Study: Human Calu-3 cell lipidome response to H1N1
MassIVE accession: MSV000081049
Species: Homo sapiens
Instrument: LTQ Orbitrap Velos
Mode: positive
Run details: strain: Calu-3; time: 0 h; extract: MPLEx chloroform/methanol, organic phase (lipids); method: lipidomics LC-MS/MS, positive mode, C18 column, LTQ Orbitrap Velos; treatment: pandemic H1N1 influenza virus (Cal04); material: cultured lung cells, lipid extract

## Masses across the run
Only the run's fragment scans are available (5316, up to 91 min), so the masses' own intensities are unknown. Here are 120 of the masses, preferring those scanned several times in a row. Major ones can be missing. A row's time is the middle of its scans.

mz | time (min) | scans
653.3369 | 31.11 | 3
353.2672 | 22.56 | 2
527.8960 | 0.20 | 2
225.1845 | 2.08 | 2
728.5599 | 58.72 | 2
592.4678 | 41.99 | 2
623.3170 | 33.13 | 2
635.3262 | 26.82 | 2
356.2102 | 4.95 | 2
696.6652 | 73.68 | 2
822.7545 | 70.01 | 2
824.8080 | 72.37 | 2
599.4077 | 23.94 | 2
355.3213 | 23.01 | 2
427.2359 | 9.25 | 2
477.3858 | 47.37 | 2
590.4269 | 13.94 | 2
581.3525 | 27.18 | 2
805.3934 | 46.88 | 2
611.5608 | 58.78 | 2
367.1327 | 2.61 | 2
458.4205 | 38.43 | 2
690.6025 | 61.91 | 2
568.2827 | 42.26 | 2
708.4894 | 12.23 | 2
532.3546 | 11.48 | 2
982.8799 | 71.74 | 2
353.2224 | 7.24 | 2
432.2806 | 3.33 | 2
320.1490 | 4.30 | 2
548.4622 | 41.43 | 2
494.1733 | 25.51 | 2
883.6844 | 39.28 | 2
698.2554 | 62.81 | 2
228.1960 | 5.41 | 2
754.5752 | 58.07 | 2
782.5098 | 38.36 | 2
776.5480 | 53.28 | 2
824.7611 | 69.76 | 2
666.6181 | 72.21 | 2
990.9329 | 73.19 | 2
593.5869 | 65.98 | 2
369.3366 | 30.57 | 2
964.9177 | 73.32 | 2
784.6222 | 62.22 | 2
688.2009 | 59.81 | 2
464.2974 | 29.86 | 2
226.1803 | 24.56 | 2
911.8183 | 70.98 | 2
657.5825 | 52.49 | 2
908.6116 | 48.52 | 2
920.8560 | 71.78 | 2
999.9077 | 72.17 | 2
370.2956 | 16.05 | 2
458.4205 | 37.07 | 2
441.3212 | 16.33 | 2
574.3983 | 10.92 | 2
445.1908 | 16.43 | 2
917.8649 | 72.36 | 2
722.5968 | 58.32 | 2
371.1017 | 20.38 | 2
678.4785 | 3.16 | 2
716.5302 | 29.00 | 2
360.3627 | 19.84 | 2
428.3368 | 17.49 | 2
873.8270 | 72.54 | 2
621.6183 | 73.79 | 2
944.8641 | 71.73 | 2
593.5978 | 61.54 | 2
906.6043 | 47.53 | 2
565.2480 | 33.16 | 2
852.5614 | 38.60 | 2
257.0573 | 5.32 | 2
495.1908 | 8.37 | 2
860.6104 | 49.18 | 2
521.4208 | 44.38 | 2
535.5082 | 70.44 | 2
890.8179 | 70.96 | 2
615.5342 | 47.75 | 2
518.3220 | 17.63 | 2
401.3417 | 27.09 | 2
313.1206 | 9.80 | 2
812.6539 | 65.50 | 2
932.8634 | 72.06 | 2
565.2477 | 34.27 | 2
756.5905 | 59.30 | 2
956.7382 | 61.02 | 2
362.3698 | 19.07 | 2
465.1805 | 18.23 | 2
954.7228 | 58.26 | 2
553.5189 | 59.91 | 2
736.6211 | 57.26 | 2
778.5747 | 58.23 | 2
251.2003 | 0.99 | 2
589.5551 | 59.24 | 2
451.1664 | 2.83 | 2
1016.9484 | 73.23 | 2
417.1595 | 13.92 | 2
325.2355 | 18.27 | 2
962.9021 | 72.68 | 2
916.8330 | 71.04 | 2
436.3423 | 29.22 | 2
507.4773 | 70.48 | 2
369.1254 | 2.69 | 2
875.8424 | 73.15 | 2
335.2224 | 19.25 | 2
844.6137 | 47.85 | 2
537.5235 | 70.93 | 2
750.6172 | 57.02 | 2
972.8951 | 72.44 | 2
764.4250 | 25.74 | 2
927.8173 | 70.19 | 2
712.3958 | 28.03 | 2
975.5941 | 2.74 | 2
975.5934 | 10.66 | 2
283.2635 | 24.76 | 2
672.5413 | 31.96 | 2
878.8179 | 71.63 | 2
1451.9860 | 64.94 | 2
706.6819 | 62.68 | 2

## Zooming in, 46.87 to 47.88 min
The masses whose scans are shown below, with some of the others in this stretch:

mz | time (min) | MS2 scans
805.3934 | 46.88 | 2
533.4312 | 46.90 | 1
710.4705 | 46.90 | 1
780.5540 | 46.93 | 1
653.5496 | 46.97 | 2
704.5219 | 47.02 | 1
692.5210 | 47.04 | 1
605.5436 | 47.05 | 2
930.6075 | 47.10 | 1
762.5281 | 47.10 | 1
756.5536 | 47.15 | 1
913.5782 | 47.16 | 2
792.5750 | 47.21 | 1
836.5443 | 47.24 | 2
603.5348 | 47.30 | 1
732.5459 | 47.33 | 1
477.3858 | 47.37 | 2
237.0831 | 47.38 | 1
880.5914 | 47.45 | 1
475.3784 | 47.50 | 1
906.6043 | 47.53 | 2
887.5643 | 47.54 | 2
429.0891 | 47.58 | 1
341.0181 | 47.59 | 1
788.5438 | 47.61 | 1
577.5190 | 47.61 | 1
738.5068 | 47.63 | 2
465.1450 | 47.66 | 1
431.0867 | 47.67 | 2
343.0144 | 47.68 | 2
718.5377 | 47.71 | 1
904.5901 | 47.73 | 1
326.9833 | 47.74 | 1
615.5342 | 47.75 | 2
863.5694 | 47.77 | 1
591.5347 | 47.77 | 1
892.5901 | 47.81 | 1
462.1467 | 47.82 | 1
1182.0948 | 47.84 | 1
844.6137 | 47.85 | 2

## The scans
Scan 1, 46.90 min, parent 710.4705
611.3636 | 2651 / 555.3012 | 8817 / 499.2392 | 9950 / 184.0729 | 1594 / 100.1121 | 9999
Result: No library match. Candidate ion formulas, none certain: C35H68NO13+ 0.27. Small ions: 100.1121 C6H14N+.

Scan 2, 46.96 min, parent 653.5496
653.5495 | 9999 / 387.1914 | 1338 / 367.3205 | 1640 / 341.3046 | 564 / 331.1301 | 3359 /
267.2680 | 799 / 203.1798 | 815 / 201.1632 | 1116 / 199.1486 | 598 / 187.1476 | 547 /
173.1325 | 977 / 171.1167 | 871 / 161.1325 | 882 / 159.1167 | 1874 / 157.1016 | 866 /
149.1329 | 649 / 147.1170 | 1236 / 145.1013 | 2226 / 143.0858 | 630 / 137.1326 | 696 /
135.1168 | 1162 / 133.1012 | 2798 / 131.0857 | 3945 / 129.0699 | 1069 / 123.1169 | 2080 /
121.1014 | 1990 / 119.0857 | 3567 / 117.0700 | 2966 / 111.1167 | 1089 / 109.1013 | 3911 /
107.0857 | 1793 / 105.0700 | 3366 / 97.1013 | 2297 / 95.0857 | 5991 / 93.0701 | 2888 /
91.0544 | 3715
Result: The ion is C43H73O4+. Confidence 0.98.

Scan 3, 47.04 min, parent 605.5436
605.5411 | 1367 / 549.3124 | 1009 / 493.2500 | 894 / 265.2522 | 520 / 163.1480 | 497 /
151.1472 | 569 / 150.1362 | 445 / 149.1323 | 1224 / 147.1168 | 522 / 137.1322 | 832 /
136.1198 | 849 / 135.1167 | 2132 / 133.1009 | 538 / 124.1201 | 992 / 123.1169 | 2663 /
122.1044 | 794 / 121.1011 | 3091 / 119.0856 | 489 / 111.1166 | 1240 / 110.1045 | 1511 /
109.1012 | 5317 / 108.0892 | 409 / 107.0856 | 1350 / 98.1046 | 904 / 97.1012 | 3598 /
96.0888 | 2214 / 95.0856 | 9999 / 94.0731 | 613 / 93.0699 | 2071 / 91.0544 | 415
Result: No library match. Formula: undetermined. Small ions: 123.1169 C9H15+, 121.1011 C9H13+, 109.1012 C8H13+, 97.1012 C7H13+, 95.0856 C7H11+.

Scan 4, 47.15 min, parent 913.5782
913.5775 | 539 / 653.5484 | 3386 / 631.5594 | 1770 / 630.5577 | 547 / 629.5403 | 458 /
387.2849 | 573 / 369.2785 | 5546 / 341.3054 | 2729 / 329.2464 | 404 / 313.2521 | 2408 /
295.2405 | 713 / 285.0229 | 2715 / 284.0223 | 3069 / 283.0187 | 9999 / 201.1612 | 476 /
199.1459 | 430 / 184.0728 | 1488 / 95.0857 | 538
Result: Ion formula probably C49H86O13P+. Confidence 0.75.

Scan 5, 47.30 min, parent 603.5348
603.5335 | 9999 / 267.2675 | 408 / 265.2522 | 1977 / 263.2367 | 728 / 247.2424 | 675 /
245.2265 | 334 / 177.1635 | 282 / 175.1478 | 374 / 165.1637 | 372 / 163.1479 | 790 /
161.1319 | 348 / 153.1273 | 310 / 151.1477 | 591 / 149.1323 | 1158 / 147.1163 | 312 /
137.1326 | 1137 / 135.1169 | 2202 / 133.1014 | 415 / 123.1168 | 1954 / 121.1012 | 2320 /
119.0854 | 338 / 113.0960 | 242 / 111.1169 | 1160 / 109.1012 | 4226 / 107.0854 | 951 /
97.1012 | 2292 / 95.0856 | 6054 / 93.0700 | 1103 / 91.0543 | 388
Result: Likely formula C39H72O5 ([M+H-H2O]+, ion C39H71O4+). Confidence 0.91. Likely class: Glycerolipids.

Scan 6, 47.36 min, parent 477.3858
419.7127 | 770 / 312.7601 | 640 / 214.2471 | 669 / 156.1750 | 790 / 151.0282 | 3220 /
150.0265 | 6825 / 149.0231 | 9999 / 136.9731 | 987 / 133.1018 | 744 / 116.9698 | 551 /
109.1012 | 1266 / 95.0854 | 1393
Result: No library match. Formula: undetermined. Small ions: 156.1750 C10H22N+, 133.1018 C10H13+, 109.1012 C8H13+, 95.0854 C7H11+.

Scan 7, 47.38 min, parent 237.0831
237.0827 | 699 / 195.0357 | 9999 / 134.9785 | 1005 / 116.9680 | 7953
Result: Likely inorganic or metal-containing ion. Confidence 0.93.

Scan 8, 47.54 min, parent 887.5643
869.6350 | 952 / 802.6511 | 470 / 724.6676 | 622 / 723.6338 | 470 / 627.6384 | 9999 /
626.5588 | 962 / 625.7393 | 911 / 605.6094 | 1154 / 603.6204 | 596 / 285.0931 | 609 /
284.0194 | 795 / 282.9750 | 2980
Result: Ion formula probably C45H85NaO13P+. A better scan would help confirm this.

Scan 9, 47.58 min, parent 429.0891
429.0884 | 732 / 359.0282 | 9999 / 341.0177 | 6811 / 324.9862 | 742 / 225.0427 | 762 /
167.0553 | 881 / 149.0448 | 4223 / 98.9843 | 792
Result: Likely siloxane background ion. Confidence 0.95.

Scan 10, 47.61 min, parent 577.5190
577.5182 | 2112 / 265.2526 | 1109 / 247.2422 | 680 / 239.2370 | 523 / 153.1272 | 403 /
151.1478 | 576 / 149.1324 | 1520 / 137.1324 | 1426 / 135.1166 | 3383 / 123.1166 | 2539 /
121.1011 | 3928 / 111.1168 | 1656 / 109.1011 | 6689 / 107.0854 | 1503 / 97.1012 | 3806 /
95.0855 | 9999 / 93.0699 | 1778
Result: The ion is C37H69O4+. Confidence 1.00.

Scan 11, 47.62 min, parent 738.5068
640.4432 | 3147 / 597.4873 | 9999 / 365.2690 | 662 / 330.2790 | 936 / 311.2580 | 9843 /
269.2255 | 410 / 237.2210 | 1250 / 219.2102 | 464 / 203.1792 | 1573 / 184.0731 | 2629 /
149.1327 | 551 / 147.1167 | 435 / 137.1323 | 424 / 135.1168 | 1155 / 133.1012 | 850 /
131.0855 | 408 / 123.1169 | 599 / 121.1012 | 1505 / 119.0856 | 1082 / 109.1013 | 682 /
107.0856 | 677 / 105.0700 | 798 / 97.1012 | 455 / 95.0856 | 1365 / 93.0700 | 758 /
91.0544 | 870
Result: The ion is C41H73NO8P+. Confidence 1.00. Likely class: Glycerophospholipids.

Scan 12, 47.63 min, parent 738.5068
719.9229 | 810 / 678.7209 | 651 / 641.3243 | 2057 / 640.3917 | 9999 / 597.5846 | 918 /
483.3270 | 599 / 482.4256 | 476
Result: The ion is C41H73NO8P+. A better scan would help confirm this.

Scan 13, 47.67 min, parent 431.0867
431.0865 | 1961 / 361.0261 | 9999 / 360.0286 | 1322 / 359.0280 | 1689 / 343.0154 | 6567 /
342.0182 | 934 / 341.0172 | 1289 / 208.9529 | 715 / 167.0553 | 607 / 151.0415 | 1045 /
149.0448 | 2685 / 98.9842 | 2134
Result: Likely metal adduct ion. Confidence 0.54.

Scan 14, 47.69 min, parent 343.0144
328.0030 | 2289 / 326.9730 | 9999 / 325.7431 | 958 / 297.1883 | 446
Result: Likely inorganic or metal-containing ion. Confidence 0.65.

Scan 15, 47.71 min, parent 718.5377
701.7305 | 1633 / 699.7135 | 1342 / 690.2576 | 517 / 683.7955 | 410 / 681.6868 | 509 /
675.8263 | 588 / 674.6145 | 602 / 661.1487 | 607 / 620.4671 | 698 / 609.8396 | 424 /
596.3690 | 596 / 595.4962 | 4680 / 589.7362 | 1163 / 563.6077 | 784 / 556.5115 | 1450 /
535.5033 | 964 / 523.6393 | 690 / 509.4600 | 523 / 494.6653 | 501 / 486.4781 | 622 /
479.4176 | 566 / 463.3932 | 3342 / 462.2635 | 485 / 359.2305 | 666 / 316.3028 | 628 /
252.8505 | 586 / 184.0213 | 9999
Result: Ion formula probably C39H77NO8P+.

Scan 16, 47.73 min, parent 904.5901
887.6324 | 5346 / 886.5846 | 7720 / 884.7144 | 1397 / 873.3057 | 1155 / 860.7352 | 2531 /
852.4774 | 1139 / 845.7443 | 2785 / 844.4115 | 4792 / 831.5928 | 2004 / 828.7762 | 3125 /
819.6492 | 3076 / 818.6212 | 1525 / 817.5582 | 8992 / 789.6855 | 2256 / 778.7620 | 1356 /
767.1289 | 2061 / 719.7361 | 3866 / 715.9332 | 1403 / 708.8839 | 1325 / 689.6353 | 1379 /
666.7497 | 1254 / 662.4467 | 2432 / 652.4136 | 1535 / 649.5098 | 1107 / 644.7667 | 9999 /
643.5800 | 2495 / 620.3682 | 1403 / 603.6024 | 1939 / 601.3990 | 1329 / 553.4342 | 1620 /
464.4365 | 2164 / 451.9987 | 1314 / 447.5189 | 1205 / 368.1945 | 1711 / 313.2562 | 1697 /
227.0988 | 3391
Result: Ion formula probably C47H87NO13P+.

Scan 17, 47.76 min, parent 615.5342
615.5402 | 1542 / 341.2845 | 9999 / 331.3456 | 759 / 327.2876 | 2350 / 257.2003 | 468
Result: Ion formula probably C40H71O4+. Confidence 0.65.

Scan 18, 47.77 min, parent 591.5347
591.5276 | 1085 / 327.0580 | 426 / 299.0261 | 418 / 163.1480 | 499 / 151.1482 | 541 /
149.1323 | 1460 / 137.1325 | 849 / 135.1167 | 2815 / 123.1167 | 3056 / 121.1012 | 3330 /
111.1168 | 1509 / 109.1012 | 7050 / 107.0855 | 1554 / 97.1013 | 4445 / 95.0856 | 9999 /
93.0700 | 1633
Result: Likely formula C38H72O5 ([M+H-H2O]+, ion C38H71O4+). Confidence 0.93. Likely class: Glycerolipids.

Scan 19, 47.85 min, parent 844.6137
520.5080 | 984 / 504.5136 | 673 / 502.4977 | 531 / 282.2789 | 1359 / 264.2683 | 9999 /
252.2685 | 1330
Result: Likely formula C46H87NO13 ([M+H-H2O]+, ion C46H86NO12+). Confidence 0.98. Likely class: Sphingolipids.

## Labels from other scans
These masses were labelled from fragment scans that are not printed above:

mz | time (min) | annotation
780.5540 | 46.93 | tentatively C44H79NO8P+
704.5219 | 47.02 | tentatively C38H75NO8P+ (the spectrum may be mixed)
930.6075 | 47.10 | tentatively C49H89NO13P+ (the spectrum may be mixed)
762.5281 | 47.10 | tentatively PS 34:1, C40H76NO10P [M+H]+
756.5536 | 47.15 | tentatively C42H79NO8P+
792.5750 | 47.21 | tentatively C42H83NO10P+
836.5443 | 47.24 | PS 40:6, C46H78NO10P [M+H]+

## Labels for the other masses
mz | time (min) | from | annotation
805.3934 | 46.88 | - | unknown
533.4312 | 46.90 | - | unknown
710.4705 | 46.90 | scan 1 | unknown
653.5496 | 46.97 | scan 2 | C43H73O4+
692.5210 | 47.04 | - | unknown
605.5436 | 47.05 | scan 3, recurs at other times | unknown (perhaps background, or a peak's tail)
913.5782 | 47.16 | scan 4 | tentatively C49H86O13P+
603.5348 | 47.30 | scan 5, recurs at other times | probably C39H72O5 [M+H-H2O]+ (perhaps background, or a peak's tail)
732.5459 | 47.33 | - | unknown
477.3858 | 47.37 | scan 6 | unknown
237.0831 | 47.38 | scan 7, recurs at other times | probably an inorganic or metal-containing ion (perhaps background, or a peak's tail)
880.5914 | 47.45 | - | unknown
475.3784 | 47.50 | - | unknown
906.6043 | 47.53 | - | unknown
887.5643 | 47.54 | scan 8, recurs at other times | tentatively C45H85NaO13P+ (perhaps background, or a peak's tail)
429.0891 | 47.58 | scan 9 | probably a siloxane background ion
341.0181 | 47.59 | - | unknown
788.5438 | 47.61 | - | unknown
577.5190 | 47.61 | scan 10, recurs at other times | C37H69O4+ (perhaps background, or a peak's tail)
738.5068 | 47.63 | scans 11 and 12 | C41H73NO8P+
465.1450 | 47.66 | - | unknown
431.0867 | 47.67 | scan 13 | probably a metal adduct ion
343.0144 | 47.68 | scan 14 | probably an inorganic or metal-containing ion
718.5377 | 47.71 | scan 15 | tentatively C39H77NO8P+
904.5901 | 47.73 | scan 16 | tentatively C47H87NO13P+
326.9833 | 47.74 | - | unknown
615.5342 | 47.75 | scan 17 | tentatively C40H71O4+
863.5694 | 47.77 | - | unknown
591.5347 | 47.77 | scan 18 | probably C38H72O5 [M+H-H2O]+
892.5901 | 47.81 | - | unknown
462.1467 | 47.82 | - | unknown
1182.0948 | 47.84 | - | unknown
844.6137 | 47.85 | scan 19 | probably C46H87NO13 [M+H-H2O]+